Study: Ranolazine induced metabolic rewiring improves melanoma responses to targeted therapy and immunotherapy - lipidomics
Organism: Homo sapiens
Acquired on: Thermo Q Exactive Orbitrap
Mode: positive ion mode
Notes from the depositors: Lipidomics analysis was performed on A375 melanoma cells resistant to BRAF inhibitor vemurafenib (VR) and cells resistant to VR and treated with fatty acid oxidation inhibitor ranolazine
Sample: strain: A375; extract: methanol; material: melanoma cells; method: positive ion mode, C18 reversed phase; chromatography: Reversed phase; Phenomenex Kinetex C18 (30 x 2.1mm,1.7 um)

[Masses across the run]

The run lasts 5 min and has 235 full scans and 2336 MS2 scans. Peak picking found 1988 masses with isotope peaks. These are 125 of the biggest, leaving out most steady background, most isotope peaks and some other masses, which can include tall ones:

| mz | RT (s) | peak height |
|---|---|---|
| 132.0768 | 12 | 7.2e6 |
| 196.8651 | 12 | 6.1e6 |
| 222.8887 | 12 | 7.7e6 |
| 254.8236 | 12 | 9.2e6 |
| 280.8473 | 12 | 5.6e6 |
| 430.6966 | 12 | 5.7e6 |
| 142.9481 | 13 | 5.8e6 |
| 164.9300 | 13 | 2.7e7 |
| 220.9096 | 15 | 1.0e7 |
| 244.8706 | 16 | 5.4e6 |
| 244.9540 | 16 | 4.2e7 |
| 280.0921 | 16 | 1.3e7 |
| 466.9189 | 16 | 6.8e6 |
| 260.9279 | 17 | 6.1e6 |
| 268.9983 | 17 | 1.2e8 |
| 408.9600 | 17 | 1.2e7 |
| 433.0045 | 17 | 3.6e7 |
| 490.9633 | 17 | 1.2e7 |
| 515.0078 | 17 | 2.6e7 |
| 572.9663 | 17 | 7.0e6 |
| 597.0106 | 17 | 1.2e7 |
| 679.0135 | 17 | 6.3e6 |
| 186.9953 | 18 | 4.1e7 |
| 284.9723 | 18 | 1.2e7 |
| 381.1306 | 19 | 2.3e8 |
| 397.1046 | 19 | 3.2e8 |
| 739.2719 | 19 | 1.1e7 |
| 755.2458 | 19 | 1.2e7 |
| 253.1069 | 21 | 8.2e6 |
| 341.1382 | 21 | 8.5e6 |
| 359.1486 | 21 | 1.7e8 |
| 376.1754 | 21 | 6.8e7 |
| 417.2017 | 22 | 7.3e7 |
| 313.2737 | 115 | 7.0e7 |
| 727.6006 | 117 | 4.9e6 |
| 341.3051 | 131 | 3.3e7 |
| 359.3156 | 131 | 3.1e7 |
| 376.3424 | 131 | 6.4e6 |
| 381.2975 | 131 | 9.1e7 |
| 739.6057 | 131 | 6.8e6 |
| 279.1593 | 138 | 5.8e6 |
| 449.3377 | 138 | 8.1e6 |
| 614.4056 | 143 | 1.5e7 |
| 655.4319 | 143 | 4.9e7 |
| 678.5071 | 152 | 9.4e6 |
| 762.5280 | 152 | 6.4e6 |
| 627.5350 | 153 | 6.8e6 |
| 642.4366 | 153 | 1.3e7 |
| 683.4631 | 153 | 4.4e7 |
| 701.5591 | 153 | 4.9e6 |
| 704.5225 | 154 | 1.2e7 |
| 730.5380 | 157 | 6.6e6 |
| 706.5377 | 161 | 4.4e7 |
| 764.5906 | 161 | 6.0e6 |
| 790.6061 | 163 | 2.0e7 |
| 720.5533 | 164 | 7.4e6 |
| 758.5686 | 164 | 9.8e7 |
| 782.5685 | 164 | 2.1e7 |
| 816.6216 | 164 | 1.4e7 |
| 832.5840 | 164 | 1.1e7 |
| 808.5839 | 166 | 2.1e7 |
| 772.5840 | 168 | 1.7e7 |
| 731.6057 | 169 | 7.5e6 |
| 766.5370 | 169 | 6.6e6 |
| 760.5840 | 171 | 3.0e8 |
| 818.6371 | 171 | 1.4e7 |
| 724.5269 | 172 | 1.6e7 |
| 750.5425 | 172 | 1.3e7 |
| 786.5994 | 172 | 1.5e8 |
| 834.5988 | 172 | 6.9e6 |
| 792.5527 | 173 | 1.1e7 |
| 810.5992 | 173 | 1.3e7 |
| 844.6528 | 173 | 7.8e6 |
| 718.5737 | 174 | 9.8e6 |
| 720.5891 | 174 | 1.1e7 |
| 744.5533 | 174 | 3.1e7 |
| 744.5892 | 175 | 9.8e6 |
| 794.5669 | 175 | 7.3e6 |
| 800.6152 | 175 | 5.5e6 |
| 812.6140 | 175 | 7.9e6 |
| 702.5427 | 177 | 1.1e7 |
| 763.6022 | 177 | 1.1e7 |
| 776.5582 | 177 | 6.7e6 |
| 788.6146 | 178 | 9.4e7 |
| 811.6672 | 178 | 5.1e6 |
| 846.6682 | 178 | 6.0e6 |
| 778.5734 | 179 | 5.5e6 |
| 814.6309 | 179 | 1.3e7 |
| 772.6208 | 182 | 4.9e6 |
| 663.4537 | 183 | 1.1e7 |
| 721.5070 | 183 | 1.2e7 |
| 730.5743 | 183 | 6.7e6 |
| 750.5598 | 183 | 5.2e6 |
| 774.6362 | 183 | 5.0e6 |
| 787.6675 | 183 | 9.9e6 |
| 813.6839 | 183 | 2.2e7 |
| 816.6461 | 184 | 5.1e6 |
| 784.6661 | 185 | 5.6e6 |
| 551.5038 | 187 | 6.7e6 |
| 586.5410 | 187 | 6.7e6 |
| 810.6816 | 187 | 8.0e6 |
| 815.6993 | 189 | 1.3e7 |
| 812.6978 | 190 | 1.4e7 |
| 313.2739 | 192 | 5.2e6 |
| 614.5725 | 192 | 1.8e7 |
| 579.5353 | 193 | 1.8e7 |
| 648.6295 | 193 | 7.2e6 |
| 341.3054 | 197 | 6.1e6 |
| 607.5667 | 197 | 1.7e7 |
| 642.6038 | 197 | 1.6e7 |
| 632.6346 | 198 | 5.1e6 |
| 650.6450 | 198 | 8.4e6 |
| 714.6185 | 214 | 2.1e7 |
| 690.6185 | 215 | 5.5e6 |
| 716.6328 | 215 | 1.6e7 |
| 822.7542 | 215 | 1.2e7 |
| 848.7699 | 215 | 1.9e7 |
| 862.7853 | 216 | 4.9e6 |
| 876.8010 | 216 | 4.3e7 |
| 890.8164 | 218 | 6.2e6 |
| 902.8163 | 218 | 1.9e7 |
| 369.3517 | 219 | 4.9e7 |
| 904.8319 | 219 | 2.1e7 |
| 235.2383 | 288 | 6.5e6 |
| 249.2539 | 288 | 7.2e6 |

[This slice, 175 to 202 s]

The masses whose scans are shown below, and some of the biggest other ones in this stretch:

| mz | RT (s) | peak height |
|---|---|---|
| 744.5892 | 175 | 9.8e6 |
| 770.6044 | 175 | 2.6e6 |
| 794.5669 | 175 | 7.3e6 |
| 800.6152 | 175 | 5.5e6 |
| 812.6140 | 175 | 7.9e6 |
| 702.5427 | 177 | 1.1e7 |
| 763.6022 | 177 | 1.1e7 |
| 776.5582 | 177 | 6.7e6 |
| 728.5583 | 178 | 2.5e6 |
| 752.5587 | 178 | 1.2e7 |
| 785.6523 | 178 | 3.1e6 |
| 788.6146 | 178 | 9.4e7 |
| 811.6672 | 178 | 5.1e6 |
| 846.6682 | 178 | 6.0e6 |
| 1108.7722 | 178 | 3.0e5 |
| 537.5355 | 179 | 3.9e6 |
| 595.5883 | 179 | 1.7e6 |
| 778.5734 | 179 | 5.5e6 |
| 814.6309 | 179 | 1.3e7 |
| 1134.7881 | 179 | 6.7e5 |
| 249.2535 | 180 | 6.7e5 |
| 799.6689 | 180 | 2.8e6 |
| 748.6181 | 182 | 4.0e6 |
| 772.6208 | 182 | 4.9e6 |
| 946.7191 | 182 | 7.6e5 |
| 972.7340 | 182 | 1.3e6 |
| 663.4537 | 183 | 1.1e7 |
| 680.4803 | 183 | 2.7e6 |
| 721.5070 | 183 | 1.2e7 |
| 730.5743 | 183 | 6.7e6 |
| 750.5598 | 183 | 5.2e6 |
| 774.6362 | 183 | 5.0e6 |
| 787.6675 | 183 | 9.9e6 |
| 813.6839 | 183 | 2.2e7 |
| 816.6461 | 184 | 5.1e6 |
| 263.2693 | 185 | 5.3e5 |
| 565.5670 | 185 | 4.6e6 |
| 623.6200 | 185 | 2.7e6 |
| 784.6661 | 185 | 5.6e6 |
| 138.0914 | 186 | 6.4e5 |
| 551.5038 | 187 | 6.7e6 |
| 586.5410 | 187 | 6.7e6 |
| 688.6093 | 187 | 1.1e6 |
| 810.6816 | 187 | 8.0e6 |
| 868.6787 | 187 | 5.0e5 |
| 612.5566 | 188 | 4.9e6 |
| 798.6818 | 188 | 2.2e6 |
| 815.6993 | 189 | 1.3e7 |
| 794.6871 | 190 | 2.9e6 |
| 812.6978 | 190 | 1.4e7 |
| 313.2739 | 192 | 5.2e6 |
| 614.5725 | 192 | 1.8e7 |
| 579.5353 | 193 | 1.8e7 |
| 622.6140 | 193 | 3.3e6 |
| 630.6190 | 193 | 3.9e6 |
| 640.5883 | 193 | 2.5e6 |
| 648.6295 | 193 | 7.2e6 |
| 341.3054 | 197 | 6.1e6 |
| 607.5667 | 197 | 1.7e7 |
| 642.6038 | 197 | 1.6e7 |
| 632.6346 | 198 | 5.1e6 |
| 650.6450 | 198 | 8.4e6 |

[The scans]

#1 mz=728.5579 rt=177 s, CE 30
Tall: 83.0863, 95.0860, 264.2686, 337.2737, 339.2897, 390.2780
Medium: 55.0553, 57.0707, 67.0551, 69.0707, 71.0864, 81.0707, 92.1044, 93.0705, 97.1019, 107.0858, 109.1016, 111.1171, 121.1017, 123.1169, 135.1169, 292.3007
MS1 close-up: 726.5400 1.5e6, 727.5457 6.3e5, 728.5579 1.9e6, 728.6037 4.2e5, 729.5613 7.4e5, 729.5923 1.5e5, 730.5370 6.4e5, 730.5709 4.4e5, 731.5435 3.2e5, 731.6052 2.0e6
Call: Ion formula C41H79NO7P+; adduct and structure open.

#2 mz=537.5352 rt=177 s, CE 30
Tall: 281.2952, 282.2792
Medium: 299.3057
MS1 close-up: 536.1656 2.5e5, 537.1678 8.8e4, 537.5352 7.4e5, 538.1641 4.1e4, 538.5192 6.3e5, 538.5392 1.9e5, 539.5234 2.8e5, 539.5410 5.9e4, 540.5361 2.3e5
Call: Tentative composition C34H69N2O2+. A better scan would help confirm this.

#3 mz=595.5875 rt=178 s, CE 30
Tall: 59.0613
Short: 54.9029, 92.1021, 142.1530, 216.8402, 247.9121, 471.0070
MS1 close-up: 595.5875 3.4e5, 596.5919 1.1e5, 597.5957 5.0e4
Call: Small ions: 59.0613 C2H7N2+. Candidate ion formulas, none certain: C36H75N4O2+, score 0.08.

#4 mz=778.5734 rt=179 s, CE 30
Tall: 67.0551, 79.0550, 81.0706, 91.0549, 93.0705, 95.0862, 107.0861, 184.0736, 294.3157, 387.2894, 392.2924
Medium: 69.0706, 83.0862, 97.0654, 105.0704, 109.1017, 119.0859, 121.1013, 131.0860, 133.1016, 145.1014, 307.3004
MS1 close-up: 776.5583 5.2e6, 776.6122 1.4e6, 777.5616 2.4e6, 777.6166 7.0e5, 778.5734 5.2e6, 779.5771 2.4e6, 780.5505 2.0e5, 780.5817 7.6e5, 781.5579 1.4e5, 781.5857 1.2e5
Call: Ion formula C45H81NO7P+; adduct and structure open. Likely class: Glycerophospholipids.
Peak assignments:
- 67.0551 C5H7+
- 69.0706 C5H9+
- 79.0550 C6H7+
- 81.0706 C6H9+
- 83.0862 C6H11+
- 91.0549 C7H7+
- 93.0705 C7H9+
- 95.0862 C7H11+
- 97.0654 C6H9O+
- 105.0704 C8H9+
- 107.0861 C8H11+
- 109.1017 C8H13+
- 119.0859 C9H11+
- 121.1013 C9H13+
- 131.0860 C10H11+
- 133.1016 C10H13+
- 145.1014 C11H13+
- 184.0736 C5H15NO4P+
- 307.3004 C21H39O+

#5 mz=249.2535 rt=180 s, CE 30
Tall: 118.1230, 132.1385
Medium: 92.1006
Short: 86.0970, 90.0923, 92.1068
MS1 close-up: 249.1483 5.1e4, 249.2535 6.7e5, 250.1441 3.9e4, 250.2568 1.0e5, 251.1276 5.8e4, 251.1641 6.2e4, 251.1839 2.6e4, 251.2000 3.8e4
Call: Small ions: 132.1385 C7H18NO+, 118.1230 C6H16NO+.

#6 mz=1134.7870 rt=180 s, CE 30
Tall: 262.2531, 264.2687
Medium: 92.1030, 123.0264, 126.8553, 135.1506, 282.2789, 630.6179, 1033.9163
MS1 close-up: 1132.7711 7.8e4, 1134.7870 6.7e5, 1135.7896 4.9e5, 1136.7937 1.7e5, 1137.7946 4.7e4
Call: Ion formula C60H112NO18+; adduct and structure open. A better scan would help confirm this.

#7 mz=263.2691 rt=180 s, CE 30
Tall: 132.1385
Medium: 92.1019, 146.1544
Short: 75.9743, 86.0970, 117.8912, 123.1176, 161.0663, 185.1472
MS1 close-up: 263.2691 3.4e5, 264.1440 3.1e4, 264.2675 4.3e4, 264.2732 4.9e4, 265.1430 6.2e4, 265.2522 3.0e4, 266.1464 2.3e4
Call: Tentative composition C14H35N2O2+.
Peak assignments:
- 132.1385 C7H18NO+
- 146.1544 C8H20NO+

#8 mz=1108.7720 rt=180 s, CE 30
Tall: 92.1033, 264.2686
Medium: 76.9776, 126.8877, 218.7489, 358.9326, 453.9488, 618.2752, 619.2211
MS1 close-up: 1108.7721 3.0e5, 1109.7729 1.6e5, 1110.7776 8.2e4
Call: Tentative composition C58H110NO18+.

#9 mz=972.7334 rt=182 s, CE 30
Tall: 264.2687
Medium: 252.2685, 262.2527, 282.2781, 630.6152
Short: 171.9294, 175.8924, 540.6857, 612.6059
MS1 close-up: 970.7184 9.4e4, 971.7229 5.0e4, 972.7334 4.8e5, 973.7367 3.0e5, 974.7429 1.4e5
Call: Level 4: C54H101NO13 | [M+H]+.

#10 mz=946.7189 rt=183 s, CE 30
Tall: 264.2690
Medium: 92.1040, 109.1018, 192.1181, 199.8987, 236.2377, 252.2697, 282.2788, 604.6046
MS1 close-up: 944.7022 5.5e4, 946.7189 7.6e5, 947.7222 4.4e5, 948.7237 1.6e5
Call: C52H100NO13+; most likely C52H99NO13 as [M+H]+. No structure assigned. Likely class: Sphingolipids.
Peak assignments:
- 109.1018 C8H13+
- 236.2377 C16H30N+
- 252.2697 C17H34N+
- 264.2690 C18H34N+
- 604.6046 C40H78NO2+

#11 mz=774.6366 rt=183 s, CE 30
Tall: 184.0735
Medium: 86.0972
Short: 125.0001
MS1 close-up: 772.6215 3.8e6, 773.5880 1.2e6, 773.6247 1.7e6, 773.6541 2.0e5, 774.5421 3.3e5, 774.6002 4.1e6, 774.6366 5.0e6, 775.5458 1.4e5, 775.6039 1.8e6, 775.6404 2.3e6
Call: ether phosphatidylcholine; PC O-36:1; C44H88NO7P; [M+H]+. Sum composition; the individual chains are not resolved.
Peak assignments:
- 86.0972 C5H12N+
- 184.0735 C5H15NO4P+

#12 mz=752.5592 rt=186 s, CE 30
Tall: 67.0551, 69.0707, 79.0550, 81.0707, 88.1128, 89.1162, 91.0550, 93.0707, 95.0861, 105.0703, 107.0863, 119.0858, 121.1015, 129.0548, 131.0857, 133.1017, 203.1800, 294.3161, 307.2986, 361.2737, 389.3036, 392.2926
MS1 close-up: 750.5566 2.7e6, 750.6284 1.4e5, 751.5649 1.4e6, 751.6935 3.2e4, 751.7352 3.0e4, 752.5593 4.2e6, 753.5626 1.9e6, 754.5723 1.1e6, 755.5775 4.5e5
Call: Likely the lipid PE O-36:2 (C41H80NO7P, [M+Na]+). Another ion of the same compound would help confirm this.
Peak assignments:
- 67.0551 C5H7+
- 69.0707 C5H9+
- 79.0550 C6H7+
- 81.0707 C6H9+
- 88.1128 C5H14N+
- 91.0550 C7H7+
- 93.0707 C7H9+
- 95.0861 C7H11+
- 105.0703 C8H9+
- 107.0863 C8H11+
- 119.0858 C9H11+
- 121.1015 C9H13+
- 129.0548 C6H9O3+
- 131.0857 C10H11+
- 133.1017 C10H13+
- 203.1800 C15H23+
- 294.3161 C20H40N+
- 307.2986 C19H40NaO+
- 361.2737 C21H38NaO3+
- 389.3036 C23H42NaO3+

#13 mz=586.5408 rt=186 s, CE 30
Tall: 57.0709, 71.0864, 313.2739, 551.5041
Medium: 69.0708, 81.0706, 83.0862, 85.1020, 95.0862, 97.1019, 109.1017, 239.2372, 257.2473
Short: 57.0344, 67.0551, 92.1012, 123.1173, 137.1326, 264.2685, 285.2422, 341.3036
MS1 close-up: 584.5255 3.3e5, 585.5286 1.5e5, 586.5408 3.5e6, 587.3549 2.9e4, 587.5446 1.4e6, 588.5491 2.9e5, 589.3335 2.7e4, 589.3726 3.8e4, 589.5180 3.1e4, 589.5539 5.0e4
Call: [M+NH4]+ of DG 16:0_16:0, C35H68O5 (rule-based lipid annotation). The spectrum gives chain length, not branching or attachment site.
Peak assignments:
- 57.0709 C4H9+
- 69.0708 C5H9+
- 71.0864 C5H11+
- 81.0706 C6H9+
- 83.0862 C6H11+
- 85.1020 C6H13+
- 95.0862 C7H11+
- 97.1019 C7H13+
- 109.1017 C8H13+
- 123.1173 C9H15+
- 551.5041 C35H67O4+

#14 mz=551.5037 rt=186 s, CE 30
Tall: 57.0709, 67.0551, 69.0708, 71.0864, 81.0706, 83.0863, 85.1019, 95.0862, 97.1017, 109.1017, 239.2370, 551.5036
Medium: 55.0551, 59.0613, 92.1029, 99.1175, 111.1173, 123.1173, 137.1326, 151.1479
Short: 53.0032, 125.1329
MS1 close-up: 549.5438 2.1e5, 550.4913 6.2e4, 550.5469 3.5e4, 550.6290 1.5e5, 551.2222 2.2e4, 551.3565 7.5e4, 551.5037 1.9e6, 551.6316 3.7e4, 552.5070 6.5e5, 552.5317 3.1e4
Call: Comes out with scan 13, and the two masses fit one molecule, C35H68O5, as [M+NH4]+ there and [M+H-H2O]+ here. So this ion is probably C35H67O4+.
Peak assignments:
- 55.0551 C4H7+
- 57.0709 C4H9+
- 67.0551 C5H7+
- 69.0708 C5H9+
- 71.0864 C5H11+
- 81.0706 C6H9+
- 83.0863 C6H11+
- 85.1019 C6H13+
- 95.0862 C7H11+
- 97.1017 C7H13+
- 99.1175 C7H15+
- 109.1017 C8H13+
- 111.1173 C8H15+
- 123.1173 C9H15+
- 137.1326 C10H17+
- 551.5036 precursor

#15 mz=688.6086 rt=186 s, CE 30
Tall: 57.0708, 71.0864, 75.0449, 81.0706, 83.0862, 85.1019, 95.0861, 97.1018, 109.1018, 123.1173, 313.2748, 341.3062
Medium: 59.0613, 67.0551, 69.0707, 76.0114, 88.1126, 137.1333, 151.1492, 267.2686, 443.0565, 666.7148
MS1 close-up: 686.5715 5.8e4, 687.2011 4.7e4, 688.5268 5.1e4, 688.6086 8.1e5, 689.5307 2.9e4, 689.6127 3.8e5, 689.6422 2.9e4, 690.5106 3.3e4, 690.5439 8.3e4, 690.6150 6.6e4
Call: C40H82NO7+; most likely C40H78O7 as [M+NH4]+. No structure assigned. Likely class: Glycerolipids.
Peak assignments:
- 57.0708 C4H9+
- 67.0551 C5H7+
- 69.0707 C5H9+
- 71.0864 C5H11+
- 75.0449 C3H7O2+
- 81.0706 C6H9+
- 83.0862 C6H11+
- 85.1019 C6H13+
- 95.0861 C7H11+
- 97.1018 C7H13+
- 109.1018 C8H13+
- 123.1173 C9H15+
- 137.1333 C10H17+
- 151.1492 C11H19+
- 313.2748 C19H37O3+
- 341.3062 C21H41O3+
Possible structures for C40H78O7 [M+NH4]+ (probability):
- CCCCCCCCCCCCCCCCCC(=O)OCC(O)COCC(O)COC(=O)CCCCCCCCCCCCCCC (in silico) (0.08)
- CCCCCCCCCCCCCCCCCC(=O)OCC(CO)OC(CO)COC(=O)CCCCCCCCCCCCCCC (0.06)
- CC(C)CCCCCCCCCCCCCCC(=O)OCC(O)COCC(O)COC(=O)CCCCCCCCCCCCC(C)C (in silico) (0.05)
- not listed (0.81)

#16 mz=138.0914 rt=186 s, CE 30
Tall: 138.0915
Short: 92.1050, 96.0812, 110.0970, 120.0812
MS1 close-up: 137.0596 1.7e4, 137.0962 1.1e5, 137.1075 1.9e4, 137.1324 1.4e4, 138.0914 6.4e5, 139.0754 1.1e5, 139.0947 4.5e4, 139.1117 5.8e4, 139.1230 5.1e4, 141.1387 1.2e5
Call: Ion formula C8H12NO+; adduct and structure open.
Peak assignments:
- 96.0812 C6H10N+
- 110.0970 C7H12N+
- 120.0812 C8H10N+
- 138.0915 precursor

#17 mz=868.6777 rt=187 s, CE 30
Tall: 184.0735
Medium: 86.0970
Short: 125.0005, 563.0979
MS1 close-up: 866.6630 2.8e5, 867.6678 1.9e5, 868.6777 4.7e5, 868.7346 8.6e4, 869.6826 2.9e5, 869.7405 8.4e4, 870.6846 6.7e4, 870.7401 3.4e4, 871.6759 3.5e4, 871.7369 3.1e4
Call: C50H95NO8P+; most likely C50H94NO8P as [M+H]+. No structure assigned. Likely class: Glycerophospholipids.
Peak assignments:
- 86.0970 C5H12N+
- 125.0005 C2H6O4P+
- 184.0735 C5H15NO4P+

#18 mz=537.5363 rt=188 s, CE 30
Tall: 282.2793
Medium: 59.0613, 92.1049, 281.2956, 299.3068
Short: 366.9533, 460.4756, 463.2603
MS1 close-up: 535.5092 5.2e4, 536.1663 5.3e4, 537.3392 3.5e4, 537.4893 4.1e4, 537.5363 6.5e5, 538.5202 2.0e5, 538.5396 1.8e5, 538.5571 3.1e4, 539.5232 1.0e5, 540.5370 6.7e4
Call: Tentative composition C34H69N2O2+. A better scan would help confirm this.

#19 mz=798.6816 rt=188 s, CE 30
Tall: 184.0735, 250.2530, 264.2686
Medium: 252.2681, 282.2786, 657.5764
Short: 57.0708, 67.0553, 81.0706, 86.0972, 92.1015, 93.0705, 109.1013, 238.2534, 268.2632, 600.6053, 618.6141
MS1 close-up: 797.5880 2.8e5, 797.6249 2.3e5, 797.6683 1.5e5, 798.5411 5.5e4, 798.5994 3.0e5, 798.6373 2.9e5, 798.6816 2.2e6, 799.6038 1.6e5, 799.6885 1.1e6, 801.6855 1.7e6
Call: Lipid: HexCer 41:1;O2 (C47H91NO8, [M+H]+).
Peak assignments:
- 238.2534 C16H32N+

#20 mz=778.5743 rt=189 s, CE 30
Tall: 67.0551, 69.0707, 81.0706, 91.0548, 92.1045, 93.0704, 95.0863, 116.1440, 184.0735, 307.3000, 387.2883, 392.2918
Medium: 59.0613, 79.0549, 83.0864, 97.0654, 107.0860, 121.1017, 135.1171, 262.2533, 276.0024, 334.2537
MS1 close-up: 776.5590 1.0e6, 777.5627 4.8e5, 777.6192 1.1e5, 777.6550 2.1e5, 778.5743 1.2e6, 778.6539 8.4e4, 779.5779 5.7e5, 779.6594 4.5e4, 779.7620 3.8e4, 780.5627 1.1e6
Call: Tentative composition C45H81NO7P+. Likely class: Glycerophospholipids.
Peak assignments:
- 67.0551 C5H7+
- 69.0707 C5H9+
- 79.0549 C6H7+
- 81.0706 C6H9+
- 83.0864 C6H11+
- 91.0548 C7H7+
- 93.0704 C7H9+
- 95.0863 C7H11+
- 97.0654 C6H9O+
- 107.0860 C8H11+
- 116.1440 C7H18N+
- 121.1017 C9H13+
- 135.1171 C10H15+
- 184.0735 C5H15NO4P+
- 262.2533 C18H32N+
- 307.3000 C21H39O+

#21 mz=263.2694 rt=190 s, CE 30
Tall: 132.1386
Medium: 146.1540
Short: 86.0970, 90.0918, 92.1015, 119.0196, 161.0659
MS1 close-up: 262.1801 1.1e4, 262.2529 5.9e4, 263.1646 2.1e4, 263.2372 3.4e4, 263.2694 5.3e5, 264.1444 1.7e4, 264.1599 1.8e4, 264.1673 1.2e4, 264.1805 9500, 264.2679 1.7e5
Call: Tentative composition C14H35N2O2+. A better scan would help confirm this.
Peak assignments:
- 132.1386 C7H18NO+
- 146.1540 C8H20NO+

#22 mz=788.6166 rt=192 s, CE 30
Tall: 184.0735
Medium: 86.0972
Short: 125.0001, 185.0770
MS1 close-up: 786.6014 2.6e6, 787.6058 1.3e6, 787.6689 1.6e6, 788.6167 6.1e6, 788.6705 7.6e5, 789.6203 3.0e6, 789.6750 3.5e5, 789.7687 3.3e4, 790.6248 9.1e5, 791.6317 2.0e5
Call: PC 36:1, C44H86NO8P, [M+H]+; phosphatidylcholine by its class-specific fragments. Only the total of carbons and double bonds is known.
Peak assignments:
- 86.0972 C5H12N+
- 184.0735 C5H15NO4P+

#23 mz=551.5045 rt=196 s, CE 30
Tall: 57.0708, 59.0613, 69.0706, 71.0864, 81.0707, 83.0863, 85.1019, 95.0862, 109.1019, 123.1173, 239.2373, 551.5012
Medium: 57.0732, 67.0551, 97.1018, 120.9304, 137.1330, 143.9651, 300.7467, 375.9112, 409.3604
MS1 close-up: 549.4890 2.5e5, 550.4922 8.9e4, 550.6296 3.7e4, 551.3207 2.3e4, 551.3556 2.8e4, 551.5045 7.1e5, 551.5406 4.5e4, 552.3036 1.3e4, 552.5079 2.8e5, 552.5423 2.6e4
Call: Appears at about the same time as scan 13, and together they fit one molecule, C35H68O5, as [M+NH4]+ there and [M+H-H2O]+ here. That would make the ion C35H67O4+.
Peak assignments:
- 57.0708 C4H9+
- 67.0551 C5H7+
- 69.0706 C5H9+
- 71.0864 C5H11+
- 81.0707 C6H9+
- 83.0863 C6H11+
- 85.1019 C6H13+
- 95.0862 C7H11+
- 97.1018 C7H13+
- 109.1019 C8H13+
- 123.1173 C9H15+
- 137.1330 C10H17+
- 239.2373 C16H31O+
- 551.5012 precursor

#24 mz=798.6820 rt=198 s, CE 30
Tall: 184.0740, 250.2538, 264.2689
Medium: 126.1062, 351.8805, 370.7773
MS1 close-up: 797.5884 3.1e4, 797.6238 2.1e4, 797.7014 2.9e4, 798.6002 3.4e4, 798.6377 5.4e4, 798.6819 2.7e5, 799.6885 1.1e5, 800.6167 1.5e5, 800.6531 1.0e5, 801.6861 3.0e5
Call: Fragments are those of a hexosylceramide. Mass fits HexCer 18:1;O2/23:0, C47H91NO8, as [M+H]+. Double-bond positions are not determined.
Peak assignments:
- 250.2538 C17H32N+

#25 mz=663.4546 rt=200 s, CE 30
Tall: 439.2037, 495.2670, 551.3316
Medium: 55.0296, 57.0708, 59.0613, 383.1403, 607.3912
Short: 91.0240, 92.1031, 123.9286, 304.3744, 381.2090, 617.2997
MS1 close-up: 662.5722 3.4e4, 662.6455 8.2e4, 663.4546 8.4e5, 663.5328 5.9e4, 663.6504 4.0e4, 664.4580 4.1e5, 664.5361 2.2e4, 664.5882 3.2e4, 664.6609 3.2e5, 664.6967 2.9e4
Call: Neutral formula C42H63O4P ([M+H]+); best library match Tris(2,4-di-tert-butylphenyl)phosphate, SMILES c1(C(C)(C)C)cc(C(C)(C)C)ccc1OP(=O)(Oc1ccc(C(C)(C)C)cc1C(C)(C)C)Oc1ccc(C(C)(C)C)cc1C(C)(C)C. Stereochemistry is not determined. Belongs to Organic phosphoric acids and derivatives.
Peak assignments:
- 495.2670 C30H40O4P+
- 551.3316 C34H48O4P+

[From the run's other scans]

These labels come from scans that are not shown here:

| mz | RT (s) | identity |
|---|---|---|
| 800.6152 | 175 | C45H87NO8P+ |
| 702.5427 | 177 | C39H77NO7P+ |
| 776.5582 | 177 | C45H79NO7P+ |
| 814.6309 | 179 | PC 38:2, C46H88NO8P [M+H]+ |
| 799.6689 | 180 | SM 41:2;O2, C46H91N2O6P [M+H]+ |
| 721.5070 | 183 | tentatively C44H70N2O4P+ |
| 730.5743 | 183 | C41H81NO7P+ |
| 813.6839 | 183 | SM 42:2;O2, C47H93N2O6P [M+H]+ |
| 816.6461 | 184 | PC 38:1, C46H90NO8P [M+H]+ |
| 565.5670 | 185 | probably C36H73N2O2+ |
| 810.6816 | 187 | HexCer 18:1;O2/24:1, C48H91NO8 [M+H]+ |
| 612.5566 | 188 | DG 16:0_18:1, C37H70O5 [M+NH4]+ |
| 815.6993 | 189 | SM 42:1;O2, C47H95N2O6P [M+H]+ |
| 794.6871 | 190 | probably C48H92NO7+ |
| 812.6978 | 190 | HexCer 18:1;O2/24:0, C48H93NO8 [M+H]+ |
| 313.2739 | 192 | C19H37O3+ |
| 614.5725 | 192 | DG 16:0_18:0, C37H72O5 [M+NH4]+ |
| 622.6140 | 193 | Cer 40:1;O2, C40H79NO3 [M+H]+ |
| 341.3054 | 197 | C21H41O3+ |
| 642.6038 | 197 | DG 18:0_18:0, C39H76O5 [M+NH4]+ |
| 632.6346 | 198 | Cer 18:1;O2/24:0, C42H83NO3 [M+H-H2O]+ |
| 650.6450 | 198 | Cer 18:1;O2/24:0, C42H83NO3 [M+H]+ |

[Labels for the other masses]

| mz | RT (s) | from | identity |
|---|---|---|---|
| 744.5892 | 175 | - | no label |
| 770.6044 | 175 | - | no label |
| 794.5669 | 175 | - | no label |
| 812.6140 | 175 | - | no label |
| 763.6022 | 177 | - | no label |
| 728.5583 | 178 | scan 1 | probably C41H79NO7P+ |
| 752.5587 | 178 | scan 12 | likely PE O-36:2, C41H80NO7P [M+Na]+ |
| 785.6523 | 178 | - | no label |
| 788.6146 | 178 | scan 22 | PC 36:1, C44H86NO8P [M+H]+ |
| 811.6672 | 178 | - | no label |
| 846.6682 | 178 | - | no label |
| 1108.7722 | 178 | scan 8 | tentatively C58H110NO18+ |
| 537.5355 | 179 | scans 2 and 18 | tentatively C34H69N2O2+ |
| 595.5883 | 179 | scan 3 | no label |
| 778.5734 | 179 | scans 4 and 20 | C45H81NO7P+ |
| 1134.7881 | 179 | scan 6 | probably C60H112NO18+ |
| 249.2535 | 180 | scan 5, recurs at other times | no label (perhaps background, or a peak's tail) |
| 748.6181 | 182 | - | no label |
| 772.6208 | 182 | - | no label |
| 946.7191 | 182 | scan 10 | probably C52H99NO13 [M+H]+ |
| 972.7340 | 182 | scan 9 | probably C54H101NO13 [M+H]+ |
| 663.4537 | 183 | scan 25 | putatively Tris(2,4-di-tert-butylphenyl)phosphate, C42H63O4P [M+H]+, usually a lab contaminant |
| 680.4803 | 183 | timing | probably [M+NH4]+ of the molecule that gives 663.4537 (putatively Tris(2,4-di-tert-butylphenyl)phosphate), usually a lab contaminant |
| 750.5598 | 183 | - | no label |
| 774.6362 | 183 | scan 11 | PC O-36:1, C44H88NO7P [M+H]+ |
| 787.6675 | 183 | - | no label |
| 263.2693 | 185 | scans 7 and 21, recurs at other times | tentatively C14H35N2O2+ (perhaps background, or a peak's tail) |
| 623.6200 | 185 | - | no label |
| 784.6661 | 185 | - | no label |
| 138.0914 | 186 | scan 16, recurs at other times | C8H12NO+ (perhaps background, or a peak's tail) |
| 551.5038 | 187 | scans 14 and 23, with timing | probably [M+H-H2O]+ of the molecule that gives 586.5410 (DG 16:0_16:0) |
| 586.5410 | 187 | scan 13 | DG 16:0_16:0, C35H68O5 [M+NH4]+ |
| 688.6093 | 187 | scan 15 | probably C40H78O7 [M+NH4]+ |
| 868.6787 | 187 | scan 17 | probably C50H94NO8P [M+H]+ |
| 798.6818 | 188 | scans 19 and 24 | HexCer 41:1;O2, C47H91NO8 [M+H]+ |
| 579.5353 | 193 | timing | probably [M+H-H2O]+ of the molecule that gives 614.5725 (DG 16:0_18:0) |
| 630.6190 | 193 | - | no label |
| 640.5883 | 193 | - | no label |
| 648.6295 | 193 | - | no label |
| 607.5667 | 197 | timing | probably [M+H-H2O]+ of the molecule that gives 642.6038 (DG 18:0_18:0) |

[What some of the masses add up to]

- At 183 s, 2 masses probably come from one molecule, putatively Tris(2,4-di-tert-butylphenyl)phosphate (C42H63O4P), usually a lab contaminant: 663.4537 [M+H]+ and 680.4803 [M+NH4]+.
- At 187 s, 2 masses probably come from one molecule, DG 16:0_16:0 (C35H68O5): 586.5410 [M+NH4]+ and 551.5038 [M+H-H2O]+.
- At 192 s, 2 masses probably come from one molecule, DG 16:0_18:0 (C37H72O5): 614.5725 [M+NH4]+ and 579.5353 [M+H-H2O]+.
- At 197 s, 2 masses probably come from one molecule, DG 18:0_18:0 (C39H76O5): 642.6038 [M+NH4]+ and 607.5667 [M+H-H2O]+.